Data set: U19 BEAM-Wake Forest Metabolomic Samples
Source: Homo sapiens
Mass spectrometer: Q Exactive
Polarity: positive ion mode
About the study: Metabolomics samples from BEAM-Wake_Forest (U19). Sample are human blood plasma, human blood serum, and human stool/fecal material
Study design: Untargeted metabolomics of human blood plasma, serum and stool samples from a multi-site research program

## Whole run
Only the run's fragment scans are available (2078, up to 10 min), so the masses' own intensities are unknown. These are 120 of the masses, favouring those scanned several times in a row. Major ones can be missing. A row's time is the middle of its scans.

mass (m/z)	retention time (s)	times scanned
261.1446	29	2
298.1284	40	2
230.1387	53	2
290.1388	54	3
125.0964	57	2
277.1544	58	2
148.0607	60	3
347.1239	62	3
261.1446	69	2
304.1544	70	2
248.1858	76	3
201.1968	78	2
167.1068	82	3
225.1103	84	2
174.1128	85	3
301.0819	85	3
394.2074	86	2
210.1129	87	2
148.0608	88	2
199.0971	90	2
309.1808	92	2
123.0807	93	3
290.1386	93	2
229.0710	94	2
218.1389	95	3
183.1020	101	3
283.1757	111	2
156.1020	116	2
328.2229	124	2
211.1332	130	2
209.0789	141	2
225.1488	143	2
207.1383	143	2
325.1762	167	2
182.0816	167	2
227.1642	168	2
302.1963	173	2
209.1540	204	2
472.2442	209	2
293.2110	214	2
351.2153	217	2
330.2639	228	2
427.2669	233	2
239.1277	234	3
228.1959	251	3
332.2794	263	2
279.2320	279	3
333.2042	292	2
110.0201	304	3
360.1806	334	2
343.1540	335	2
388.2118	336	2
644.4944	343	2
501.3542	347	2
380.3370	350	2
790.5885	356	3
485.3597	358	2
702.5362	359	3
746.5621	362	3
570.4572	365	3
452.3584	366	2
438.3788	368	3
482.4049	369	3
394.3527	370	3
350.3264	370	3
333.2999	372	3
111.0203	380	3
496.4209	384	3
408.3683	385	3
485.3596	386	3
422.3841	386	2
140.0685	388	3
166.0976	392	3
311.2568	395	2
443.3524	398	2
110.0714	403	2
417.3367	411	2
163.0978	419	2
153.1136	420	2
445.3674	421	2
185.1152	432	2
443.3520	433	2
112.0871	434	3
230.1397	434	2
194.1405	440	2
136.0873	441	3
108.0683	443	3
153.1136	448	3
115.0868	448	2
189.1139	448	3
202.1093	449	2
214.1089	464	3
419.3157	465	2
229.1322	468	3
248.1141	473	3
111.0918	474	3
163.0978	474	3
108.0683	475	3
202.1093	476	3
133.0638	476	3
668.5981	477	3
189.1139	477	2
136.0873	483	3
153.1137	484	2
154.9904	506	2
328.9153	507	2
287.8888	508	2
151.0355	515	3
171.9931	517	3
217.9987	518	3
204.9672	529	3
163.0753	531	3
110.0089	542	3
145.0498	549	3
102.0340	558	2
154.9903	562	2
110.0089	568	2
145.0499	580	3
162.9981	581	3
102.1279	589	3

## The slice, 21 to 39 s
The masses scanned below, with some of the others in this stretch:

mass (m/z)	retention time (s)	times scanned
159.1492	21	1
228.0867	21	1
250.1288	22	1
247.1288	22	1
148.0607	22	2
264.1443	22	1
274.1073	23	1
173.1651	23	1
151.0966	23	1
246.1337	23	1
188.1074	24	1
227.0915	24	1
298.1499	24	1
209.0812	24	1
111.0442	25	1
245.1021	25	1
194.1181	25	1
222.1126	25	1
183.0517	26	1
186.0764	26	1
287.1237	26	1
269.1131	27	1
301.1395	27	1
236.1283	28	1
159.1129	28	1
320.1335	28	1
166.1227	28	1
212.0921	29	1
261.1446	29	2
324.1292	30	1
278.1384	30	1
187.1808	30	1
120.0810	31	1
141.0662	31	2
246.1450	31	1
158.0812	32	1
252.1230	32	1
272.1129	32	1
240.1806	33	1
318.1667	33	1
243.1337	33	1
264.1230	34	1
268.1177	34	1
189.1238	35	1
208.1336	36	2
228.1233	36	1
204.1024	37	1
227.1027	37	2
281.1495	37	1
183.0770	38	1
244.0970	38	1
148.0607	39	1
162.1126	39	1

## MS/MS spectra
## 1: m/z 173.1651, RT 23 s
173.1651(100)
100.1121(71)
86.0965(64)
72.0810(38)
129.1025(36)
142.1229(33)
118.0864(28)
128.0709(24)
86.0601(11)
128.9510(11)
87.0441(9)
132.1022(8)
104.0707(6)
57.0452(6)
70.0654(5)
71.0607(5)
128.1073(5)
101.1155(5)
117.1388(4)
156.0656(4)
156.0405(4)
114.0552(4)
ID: Ion C9H21N2O+, likely [M+H]+ of C9H20N2O; structure open.
Peak assignments: m/z 57.0452 C2H5N2+ | m/z 70.0654 C4H8N+ | m/z 71.0607 C3H7N2+ | m/z 72.0810 C4H10N+ | m/z 86.0601 C4H8NO+ | m/z 86.0965 C5H12N+ | m/z 100.1121 C6H14N+ | m/z 117.1388 C6H17N2+ | m/z 128.1073 C7H14NO+ | m/z 129.1025 C6H13N2O+ | m/z 142.1229 C8H16NO+ | m/z 173.1651 C9H21N2O+ (precursor)
Candidates for C9H20N2O [M+H]+, with the chance of each: N-[5-(methylamino)pentyl]propanamide, CCC(=O)NCCCCCNC (in silico), p=0.19 | none of these, p=0.81

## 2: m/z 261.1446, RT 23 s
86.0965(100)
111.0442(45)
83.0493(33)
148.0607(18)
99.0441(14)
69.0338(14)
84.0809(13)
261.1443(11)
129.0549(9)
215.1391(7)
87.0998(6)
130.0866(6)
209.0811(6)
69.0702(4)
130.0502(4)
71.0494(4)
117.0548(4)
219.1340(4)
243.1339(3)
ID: Ion C11H21N2O5+, likely [M+H]+ of C11H20N2O5; structure open. Likely class: Carboxylic acids and derivatives.
Peak assignments: m/z 69.0338 C4H5O+ | m/z 69.0702 C5H9+ | m/z 83.0493 C5H7O+ | m/z 84.0809 C5H10N+ | m/z 86.0965 C5H12N+ | m/z 99.0441 C5H7O2+ | m/z 111.0442 C6H7O2+ | m/z 129.0549 C6H9O3+ | m/z 130.0502 C5H8NO3+ | m/z 130.0866 C6H12NO2+ | m/z 148.0607 C5H10NO4+ | m/z 215.1391 C10H19N2O3+ | m/z 261.1443 C11H21N2O5+ (precursor)
Candidates for C11H20N2O5 [M+H]+, with the chance of each: Leu-Glu, CC(C)CC(N)C(=O)NC(CCC(=O)O)C(=O)O, p=0.08 | Isoleucylglutamate, CCC(C)C(N)C(=O)NC(CCC(=O)O)C(=O)O, p=0.06 | none of these, p=0.86

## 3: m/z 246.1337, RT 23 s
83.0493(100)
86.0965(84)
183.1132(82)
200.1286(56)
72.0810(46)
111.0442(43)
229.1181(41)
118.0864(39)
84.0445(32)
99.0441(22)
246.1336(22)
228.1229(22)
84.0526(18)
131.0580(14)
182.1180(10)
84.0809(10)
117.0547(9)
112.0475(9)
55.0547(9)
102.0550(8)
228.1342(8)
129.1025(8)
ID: The ion is C11H20NO5+. Likely class: Carboxylic acids and derivatives.
Peak assignments: m/z 55.0547 C4H7+ | m/z 72.0810 C4H10N+ | m/z 83.0493 C5H7O+ | m/z 84.0445 C4H6NO+ | m/z 84.0809 C5H10N+ | m/z 86.0965 C5H12N+ | m/z 99.0441 C5H7O2+ | m/z 102.0550 C4H8NO2+ | m/z 111.0442 C6H7O2+ | m/z 117.0547 C5H9O3+ | m/z 118.0864 C5H12NO2+ | m/z 182.1180 C10H16NO2+ | m/z 200.1286 C10H18NO3+ | m/z 228.1229 C11H18NO4+ | m/z 246.1336 C11H20NO5+ (precursor)

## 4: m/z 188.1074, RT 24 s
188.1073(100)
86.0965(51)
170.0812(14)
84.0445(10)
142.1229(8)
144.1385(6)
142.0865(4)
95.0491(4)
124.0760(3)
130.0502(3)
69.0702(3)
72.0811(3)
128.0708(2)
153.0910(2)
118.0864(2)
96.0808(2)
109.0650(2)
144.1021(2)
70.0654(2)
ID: Tentative composition C12H14NO+. Another ion of the same compound would help confirm this.

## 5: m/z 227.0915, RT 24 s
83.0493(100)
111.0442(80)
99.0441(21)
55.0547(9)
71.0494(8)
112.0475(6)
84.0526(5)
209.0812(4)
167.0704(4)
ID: The ion is C11H15O5+.
Peak assignments: m/z 55.0547 C4H7+ | m/z 71.0494 C4H7O+ | m/z 83.0493 C5H7O+ | m/z 99.0441 C5H7O2+ | m/z 111.0442 C6H7O2+ | m/z 209.0812 C11H13O4+

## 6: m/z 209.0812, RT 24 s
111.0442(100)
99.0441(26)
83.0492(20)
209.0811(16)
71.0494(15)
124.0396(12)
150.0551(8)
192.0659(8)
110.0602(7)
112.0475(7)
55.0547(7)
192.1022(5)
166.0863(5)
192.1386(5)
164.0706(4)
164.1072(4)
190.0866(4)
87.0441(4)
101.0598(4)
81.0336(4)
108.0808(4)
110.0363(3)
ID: Ion C11H13O4+, likely [M+H]+ of C11H12O4; structure open.
Peak assignments: m/z 55.0547 C4H7+ | m/z 71.0494 C4H7O+ | m/z 83.0492 C5H7O+ | m/z 87.0441 C4H7O2+ | m/z 99.0441 C5H7O2+ | m/z 101.0598 C5H9O2+ | m/z 111.0442 C6H7O2+ | m/z 209.0811 C11H13O4+ (precursor)

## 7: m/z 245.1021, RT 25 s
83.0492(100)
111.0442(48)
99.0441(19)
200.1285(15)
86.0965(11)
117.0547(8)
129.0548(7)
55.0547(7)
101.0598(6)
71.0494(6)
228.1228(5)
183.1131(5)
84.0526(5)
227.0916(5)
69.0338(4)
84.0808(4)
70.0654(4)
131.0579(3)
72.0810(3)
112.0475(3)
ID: Formula C11H16O6 ([M+H]+), rings plus double bonds: 4. No structure assigned.
Peak assignments: m/z 55.0547 C4H7+ | m/z 69.0338 C4H5O+ | m/z 71.0494 C4H7O+ | m/z 83.0492 C5H7O+ | m/z 99.0441 C5H7O2+ | m/z 101.0598 C5H9O2+ | m/z 111.0442 C6H7O2+ | m/z 117.0547 C5H9O3+ | m/z 129.0548 C6H9O3+ | m/z 227.0916 C11H15O5+

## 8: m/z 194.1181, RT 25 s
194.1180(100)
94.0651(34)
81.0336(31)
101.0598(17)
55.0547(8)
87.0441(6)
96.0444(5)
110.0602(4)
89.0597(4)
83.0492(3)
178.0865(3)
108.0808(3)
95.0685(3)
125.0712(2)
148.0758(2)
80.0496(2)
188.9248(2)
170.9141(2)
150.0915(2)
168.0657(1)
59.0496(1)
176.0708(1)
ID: The ion is C11H16NO2+.
Peak assignments: m/z 55.0547 C4H7+ | m/z 59.0496 C3H7O+ | m/z 80.0496 C5H6N+ | m/z 81.0336 C5H5O+ | m/z 83.0492 C5H7O+ | m/z 87.0441 C4H7O2+ | m/z 94.0651 C6H8N+ | m/z 96.0444 C5H6NO+ | m/z 101.0598 C5H9O2+ | m/z 108.0808 C7H10N+ | m/z 110.0602 C6H8NO+ | m/z 148.0758 C9H10NO+ | m/z 150.0915 C9H12NO+ | m/z 178.0865 C10H12NO2+ | m/z 194.1180 C11H16NO2+ (precursor)

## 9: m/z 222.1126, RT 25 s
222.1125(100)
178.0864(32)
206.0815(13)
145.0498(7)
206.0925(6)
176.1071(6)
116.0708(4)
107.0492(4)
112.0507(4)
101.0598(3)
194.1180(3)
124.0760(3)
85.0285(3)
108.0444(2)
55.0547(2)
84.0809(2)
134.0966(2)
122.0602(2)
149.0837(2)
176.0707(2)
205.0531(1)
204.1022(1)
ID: Ion C12H16NO3+, likely [M+H]+ of C12H15NO3; structure open.
Peak assignments: m/z 55.0547 C4H7+ | m/z 84.0809 C5H10N+ | m/z 85.0285 C4H5O2+ | m/z 101.0598 C5H9O2+ | m/z 107.0492 C7H7O+ | m/z 108.0444 C6H6NO+ | m/z 116.0708 C5H10NO2+ | m/z 122.0602 C7H8NO+ | m/z 124.0760 C7H10NO+ | m/z 134.0966 C9H12N+ | m/z 176.0707 C10H10NO2+ | m/z 176.1071 C11H14NO+ | m/z 178.0864 C10H12NO2+ | m/z 194.1180 C11H16NO2+ | m/z 204.1022 C12H14NO2+ | m/z 206.0815 C11H12NO3+ | m/z 222.1125 C12H16NO3+ (precursor)

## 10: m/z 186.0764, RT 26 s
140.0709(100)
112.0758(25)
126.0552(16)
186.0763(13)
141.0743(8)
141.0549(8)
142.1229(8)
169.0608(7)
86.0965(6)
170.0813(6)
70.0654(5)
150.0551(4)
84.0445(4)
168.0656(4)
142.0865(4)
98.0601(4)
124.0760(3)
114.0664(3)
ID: The ion is C8H12NO4+.
Peak assignments: m/z 70.0654 C4H8N+ | m/z 84.0445 C4H6NO+ | m/z 86.0965 C5H12N+ | m/z 112.0758 C6H10NO+ | m/z 126.0552 C6H8NO2+ | m/z 140.0709 C7H10NO2+ | m/z 141.0549 C7H9O3+ | m/z 150.0551 C8H8NO2+ | m/z 168.0656 C8H10NO3+ | m/z 186.0763 C8H12NO4+ (precursor)
Candidates for C8H11NO4 [M+H]+, with the chance of each: 1-(2-oxopropanoyl)pyrrolidine-2-carboxylic acid, CC(=O)C(=O)N1CCCC1C(=O)O, p=0.23 | none of these, p=0.77

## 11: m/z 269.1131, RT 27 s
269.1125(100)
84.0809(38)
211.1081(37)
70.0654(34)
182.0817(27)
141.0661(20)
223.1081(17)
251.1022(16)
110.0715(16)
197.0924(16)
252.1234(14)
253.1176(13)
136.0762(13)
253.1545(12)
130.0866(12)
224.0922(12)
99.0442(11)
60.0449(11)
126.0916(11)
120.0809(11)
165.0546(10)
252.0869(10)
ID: The ion is C12H17N2O5+. Likely class: Carboxylic acids and derivatives.
Peak assignments: m/z 60.0449 C2H6NO+ | m/z 70.0654 C4H8N+ | m/z 84.0809 C5H10N+ | m/z 99.0442 C5H7O2+ | m/z 120.0809 C8H10N+ | m/z 126.0916 C7H12NO+ | m/z 130.0866 C6H12NO2+ | m/z 136.0762 C8H10NO+ | m/z 141.0661 C6H9N2O2+ | m/z 165.0546 C9H9O3+ | m/z 182.0817 C9H12NO3+ | m/z 197.0924 C9H13N2O3+ | m/z 211.1081 C10H15N2O3+ | m/z 223.1081 C11H15N2O3+ | m/z 224.0922 C11H14NO4+ | m/z 251.1022 C12H15N2O4+ | m/z 252.0869 C12H14NO5+ | m/z 269.1125 C12H17N2O5+ (precursor)

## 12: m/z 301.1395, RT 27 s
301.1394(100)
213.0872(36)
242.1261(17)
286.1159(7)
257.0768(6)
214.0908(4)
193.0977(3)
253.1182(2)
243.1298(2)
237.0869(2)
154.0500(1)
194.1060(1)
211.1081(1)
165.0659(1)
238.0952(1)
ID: Ion C13H21N2O6+, likely [M+H]+ of C13H20N2O6; structure open. Likely class: Carboxylic acids and derivatives.
Peak assignments: m/z 193.0977 C10H13N2O2+ | m/z 213.0872 C9H13N2O4+ | m/z 237.0869 C11H13N2O4+ | m/z 242.1261 C11H18N2O4+• | m/z 253.1182 C12H17N2O4+ | m/z 257.0768 C10H13N2O6+ | m/z 286.1159 C12H18N2O6+• | m/z 301.1394 C13H21N2O6+ (precursor)
Candidates for C13H20N2O6 [M+H]+, with the chance of each: COC1=C(NC=CCO)CC(O)(CO)CC1=NCC(=O)O (in silico), p=0.08 | CC=CNC1=C(OC)C(=NCC(=O)O)C(O)C(O)(CO)C1 (in silico), p=0.03 | none of these, p=0.89

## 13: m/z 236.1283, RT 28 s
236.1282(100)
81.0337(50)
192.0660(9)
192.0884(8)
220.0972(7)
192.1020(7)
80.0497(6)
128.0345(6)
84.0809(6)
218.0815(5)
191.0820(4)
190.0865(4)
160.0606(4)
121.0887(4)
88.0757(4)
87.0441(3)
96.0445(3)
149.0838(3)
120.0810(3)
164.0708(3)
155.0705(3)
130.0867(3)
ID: Ion C13H18NO3+, likely [M+H]+ of C13H17NO3; structure open.
Peak assignments: m/z 80.0497 C5H6N+ | m/z 81.0337 C5H5O+ | m/z 84.0809 C5H10N+ | m/z 87.0441 C4H7O2+ | m/z 88.0757 C4H10NO+ | m/z 96.0445 C5H6NO+ | m/z 120.0810 C8H10N+ | m/z 128.0345 C5H6NO3+ | m/z 130.0867 C6H12NO2+ | m/z 155.0705 C8H11O3+ | m/z 164.0708 C9H10NO2+ | m/z 190.0865 C11H12NO2+ | m/z 192.0660 C10H10NO3+ | m/z 192.1020 C11H14NO2+ | m/z 220.0972 C12H14NO3+ | m/z 236.1282 C13H18NO3+ (precursor)

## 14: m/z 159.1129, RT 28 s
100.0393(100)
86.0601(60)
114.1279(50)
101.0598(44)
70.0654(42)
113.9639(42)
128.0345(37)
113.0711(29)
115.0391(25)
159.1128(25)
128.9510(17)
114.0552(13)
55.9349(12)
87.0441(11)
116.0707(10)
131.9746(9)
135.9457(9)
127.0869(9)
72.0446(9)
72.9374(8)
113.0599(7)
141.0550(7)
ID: Tentative composition C7H15N2O2+.
Peak assignments: m/z 70.0654 C4H8N+ | m/z 72.0446 C3H6NO+ | m/z 86.0601 C4H8NO+ | m/z 87.0441 C4H7O2+ | m/z 100.0393 C4H6NO2+ | m/z 101.0598 C5H9O2+ | m/z 113.0599 C6H9O2+ | m/z 113.0711 C5H9N2O+ | m/z 114.0552 C5H8NO2+ | m/z 116.0707 C5H10NO2+ | m/z 127.0869 C6H11N2O+ | m/z 159.1128 C7H15N2O2+ (precursor)

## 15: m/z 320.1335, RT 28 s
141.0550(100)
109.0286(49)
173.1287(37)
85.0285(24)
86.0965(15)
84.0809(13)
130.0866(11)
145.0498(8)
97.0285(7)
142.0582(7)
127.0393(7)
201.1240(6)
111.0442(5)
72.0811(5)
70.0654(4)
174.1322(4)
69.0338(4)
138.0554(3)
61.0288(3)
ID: Ion C13H22NO8+, likely [M+NH4]+ of C13H18O8; structure open. Likely class: Organooxygen compounds.
Peak assignments: m/z 85.0285 C4H5O2+ | m/z 97.0285 C5H5O2+ | m/z 109.0286 C6H5O2+ | m/z 111.0442 C6H7O2+ | m/z 127.0393 C6H7O3+ | m/z 141.0550 C7H9O3+ | m/z 145.0498 C6H9O4+
Candidates for C13H18O8 [M+NH4]+, with the chance of each: COc1c(O)cccc1OC1OC(CO)C(O)C(O)C1O, p=0.08 | Methoxybenzenediol + O-Hex, COc1cc(O)ccc1OC1OC(CO)C(O)C(O)C1O, p=0.06 | COc1cc(O)cc(OC2OC(CO)C(O)C(O)C2O)c1, p=0.03 | none of these, p=0.83

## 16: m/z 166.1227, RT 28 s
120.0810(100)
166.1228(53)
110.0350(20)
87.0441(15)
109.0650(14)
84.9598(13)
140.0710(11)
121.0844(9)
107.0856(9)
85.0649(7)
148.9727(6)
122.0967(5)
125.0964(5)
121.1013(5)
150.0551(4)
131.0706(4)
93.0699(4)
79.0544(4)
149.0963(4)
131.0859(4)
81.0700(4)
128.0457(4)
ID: The ion is C10H16NO+.
Peak assignments: m/z 85.0649 C5H9O+ | m/z 107.0856 C8H11+ | m/z 109.0650 C7H9O+ | m/z 120.0810 C8H10N+ | m/z 121.1013 C9H13+ | m/z 122.0967 C8H12N+ | m/z 125.0964 C8H13O+ | m/z 166.1228 C10H16NO+ (precursor)

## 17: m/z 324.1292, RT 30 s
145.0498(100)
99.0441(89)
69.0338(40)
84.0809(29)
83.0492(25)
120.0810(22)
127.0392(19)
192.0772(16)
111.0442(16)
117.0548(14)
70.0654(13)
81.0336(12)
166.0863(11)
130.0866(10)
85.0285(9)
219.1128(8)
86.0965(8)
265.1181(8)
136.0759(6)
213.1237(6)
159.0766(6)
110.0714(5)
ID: The ion is C12H22NO9+.
Peak assignments: m/z 69.0338 C4H5O+ | m/z 81.0336 C5H5O+ | m/z 83.0492 C5H7O+ | m/z 85.0285 C4H5O2+ | m/z 99.0441 C5H7O2+ | m/z 111.0442 C6H7O2+ | m/z 117.0548 C5H9O3+ | m/z 127.0392 C6H7O3+ | m/z 145.0498 C6H9O4+ | m/z 166.0863 C9H12NO2+

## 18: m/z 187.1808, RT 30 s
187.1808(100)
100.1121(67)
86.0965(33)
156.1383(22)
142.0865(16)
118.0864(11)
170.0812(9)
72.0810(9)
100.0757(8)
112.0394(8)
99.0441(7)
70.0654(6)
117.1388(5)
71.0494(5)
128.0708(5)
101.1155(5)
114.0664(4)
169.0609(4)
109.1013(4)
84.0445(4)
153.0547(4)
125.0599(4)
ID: Ion C10H23N2O+, likely [M+H]+ of C10H22N2O; structure open.
Peak assignments: m/z 70.0654 C4H8N+ | m/z 71.0494 C4H7O+ | m/z 72.0810 C4H10N+ | m/z 84.0445 C4H6NO+ | m/z 86.0965 C5H12N+ | m/z 100.0757 C5H10NO+ | m/z 100.1121 C6H14N+ | m/z 109.1013 C8H13+ | m/z 117.1388 C6H17N2+ | m/z 156.1383 C9H18NO+ | m/z 187.1808 C10H23N2O+ (precursor)

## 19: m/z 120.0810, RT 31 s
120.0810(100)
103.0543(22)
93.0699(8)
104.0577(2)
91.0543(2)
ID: The ion is C8H10N+.
Peak assignments: m/z 91.0543 C7H7+ | m/z 93.0699 C7H9+ | m/z 103.0543 C8H7+ | m/z 120.0810 C8H10N+ (precursor)

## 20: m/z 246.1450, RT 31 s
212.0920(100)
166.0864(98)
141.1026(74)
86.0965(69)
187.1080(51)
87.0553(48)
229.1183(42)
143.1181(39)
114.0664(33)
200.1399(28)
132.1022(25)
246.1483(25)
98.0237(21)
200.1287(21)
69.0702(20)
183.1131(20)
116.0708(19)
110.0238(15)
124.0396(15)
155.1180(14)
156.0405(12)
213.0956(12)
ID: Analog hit: aspartylleucine | CC(C)CC(NC(=O)C(N)CC(=O)O)C(=O)O | [M+H]+ | delta -0.9840 | +HN -O. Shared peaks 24, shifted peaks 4. That gives C10H19N3O4 ([M+H]+). The formula is firmer than the structure.
Peak assignments: m/z 69.0702 C5H9+ | m/z 86.0965 C5H12N+ | m/z 87.0553 C3H7N2O+ | m/z 98.0237 C4H4NO2+ | m/z 110.0238 C5H4NO2+ | m/z 114.0664 C4H8N3O+ | m/z 116.0708 C5H10NO2+ | m/z 124.0396 C6H6NO2+ | m/z 132.1022 C6H14NO2+ | m/z 141.1026 C7H13N2O+ | m/z 143.1181 C7H15N2O+ | m/z 155.1180 C8H15N2O+ | m/z 166.0864 C9H12NO2+ | m/z 183.1131 C9H15N2O2+ | m/z 187.1080 C8H15N2O3+ | m/z 200.1399 C9H18N3O2+ | m/z 229.1183 C10H17N2O4+

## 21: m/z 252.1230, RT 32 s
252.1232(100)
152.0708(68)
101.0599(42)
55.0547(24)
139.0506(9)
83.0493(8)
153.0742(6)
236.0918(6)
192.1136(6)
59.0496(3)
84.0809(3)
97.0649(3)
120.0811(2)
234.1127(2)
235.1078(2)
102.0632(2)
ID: The ion is C13H18NO4+.
Peak assignments: m/z 55.0547 C4H7+ | m/z 59.0496 C3H7O+ | m/z 83.0493 C5H7O+ | m/z 84.0809 C5H10N+ | m/z 97.0649 C6H9O+ | m/z 101.0599 C5H9O2+ | m/z 152.0708 C8H10NO2+ | m/z 236.0918 C12H14NO4+ | m/z 252.1232 C13H18NO4+ (precursor)

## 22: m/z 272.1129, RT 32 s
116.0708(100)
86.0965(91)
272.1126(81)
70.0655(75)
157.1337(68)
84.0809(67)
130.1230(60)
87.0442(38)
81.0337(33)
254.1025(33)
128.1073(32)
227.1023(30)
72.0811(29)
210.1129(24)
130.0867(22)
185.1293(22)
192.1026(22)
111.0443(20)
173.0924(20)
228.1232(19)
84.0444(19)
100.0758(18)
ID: Ion C12H18NO6+, likely [M+H]+ of C12H17NO6; structure open. Likely class: Carboxylic acids and derivatives.
Peak assignments: m/z 70.0655 C4H8N+ | m/z 72.0811 C4H10N+ | m/z 81.0337 C5H5O+ | m/z 84.0444 C4H6NO+ | m/z 84.0809 C5H10N+ | m/z 86.0965 C5H12N+ | m/z 87.0442 C4H7O2+ | m/z 100.0758 C5H10NO+ | m/z 111.0443 C6H7O2+ | m/z 116.0708 C5H10NO2+ | m/z 128.1073 C7H14NO+ | m/z 130.0867 C6H12NO2+ | m/z 192.1026 C11H14NO2+ | m/z 210.1129 C11H16NO3+ | m/z 228.1232 C11H18NO4+ | m/z 254.1025 C12H16NO5+ | m/z 272.1126 C12H18NO6+ (precursor)

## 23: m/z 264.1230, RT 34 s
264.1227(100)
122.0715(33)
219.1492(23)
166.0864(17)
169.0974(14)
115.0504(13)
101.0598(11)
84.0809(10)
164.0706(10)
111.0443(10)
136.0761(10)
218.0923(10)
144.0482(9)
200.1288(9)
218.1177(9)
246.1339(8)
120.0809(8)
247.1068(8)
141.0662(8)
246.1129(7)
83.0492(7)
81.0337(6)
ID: Ion C14H18NO4+, likely [M+H]+ of C14H17NO4; structure open.

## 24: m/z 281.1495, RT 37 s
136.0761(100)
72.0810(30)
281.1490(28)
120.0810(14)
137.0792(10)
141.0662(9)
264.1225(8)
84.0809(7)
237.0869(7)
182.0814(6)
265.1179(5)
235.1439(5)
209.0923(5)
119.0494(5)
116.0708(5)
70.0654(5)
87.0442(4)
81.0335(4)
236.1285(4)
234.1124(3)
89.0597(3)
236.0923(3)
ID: [M+H]+ of C14H20N2O4; a weak lead is Val-Tyr, CC(C)C(N)C(=O)NC(Cc1ccc(O)cc1)C(=O)O or something close to it. Likely class: Carboxylic acids and derivatives.
Peak assignments: m/z 70.0654 C4H8N+ | m/z 72.0810 C4H10N+ | m/z 81.0335 C5H5O+ | m/z 84.0809 C5H10N+ | m/z 87.0442 C4H7O2+ | m/z 116.0708 C5H10NO2+ | m/z 119.0494 C8H7O+ | m/z 120.0810 C8H10N+ | m/z 136.0761 C8H10NO+ | m/z 141.0662 C6H9N2O2+ | m/z 182.0814 C9H12NO3+ | m/z 209.0923 C10H13N2O3+ | m/z 235.1439 C13H19N2O2+ | m/z 237.0869 C11H13N2O4+ | m/z 264.1225 C14H18NO4+ | m/z 265.1179 C13H17N2O4+ | m/z 281.1490 C14H21N2O4+ (precursor)
Candidates for C14H20N2O4 [M+H]+, with the chance of each: Val-Tyr, CC(C)C(N)C(=O)NC(Cc1ccc(O)cc1)C(=O)O, p=0.21 | Tyrosyl-Valine, CC(C)C(NC(=O)C(N)Cc1ccc(O)cc1)C(=O)O, p=0.05 | none of these, p=0.74

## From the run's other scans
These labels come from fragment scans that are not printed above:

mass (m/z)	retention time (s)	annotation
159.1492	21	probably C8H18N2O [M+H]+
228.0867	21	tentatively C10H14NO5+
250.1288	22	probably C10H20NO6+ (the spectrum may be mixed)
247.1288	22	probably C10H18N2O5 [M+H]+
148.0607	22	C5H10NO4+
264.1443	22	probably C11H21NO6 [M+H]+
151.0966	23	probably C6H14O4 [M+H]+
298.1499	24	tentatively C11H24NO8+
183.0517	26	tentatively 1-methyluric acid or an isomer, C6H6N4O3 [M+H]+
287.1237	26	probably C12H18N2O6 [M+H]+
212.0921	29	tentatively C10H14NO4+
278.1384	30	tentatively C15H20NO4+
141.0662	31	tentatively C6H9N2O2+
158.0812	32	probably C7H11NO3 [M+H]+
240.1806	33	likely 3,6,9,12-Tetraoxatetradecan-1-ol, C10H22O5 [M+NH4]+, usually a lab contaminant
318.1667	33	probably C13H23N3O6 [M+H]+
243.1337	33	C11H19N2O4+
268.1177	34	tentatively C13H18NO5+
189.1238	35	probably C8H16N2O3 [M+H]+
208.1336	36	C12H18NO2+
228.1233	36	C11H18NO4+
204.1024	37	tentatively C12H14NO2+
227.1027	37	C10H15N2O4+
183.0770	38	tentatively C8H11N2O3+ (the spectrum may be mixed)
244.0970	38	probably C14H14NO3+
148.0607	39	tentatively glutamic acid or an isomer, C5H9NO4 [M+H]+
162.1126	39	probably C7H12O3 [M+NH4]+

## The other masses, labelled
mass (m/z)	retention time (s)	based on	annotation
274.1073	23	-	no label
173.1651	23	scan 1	probably C9H20N2O [M+H]+
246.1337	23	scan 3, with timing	probably [M+H-H2O]+ of the molecule that gives 264.1443 (C11H21NO6)
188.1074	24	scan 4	tentatively C12H14NO+
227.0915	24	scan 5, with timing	probably [M+H-H2O]+ of the molecule that gives 245.1021 (C11H16O6)
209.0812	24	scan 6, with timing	probably [M+H-2H2O]+ of the molecule that gives 245.1021 (C11H16O6)
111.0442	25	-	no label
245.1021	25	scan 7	probably C11H16O6 [M+H]+
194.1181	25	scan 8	C11H16NO2+
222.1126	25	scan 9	probably C12H15NO3 [M+H]+
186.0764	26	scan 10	C8H12NO4+
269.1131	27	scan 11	C12H17N2O5+
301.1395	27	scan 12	probably C13H20N2O6 [M+H]+
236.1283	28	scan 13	probably C13H17NO3 [M+H]+
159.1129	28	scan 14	tentatively C7H15N2O2+
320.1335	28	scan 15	probably C13H18O8 [M+NH4]+
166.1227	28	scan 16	C10H16NO+
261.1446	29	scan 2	probably C11H20N2O5 [M+H]+
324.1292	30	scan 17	C12H22NO9+
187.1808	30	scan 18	probably C10H22N2O [M+H]+
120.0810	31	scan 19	C8H10N+
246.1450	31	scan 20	probably C10H19N3O4 [M+H]+
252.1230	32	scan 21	C13H18NO4+
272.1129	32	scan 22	probably C12H17NO6 [M+H]+
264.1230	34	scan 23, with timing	probably [M+H-NH3]+ of the molecule that gives 281.1495 (tentatively Val-Tyr or an isomer)
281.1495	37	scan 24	tentatively Val-Tyr or an isomer, C14H20N2O4 [M+H]+

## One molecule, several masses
- At 22 s, 2 masses probably come from one molecule, C11H21NO6: 264.1443 [M+H]+ and 246.1337 [M+H-H2O]+.
- At 25 s, 3 masses probably come from one molecule, C11H16O6: 245.1021 [M+H]+, 227.0915 [M+H-H2O]+ and 209.0812 [M+H-2H2O]+.
- At 37 s, 2 masses probably come from one molecule, tentatively Val-Tyr or an isomer (C14H20N2O4): 281.1495 [M+H]+ and 264.1230 [M+H-NH3]+.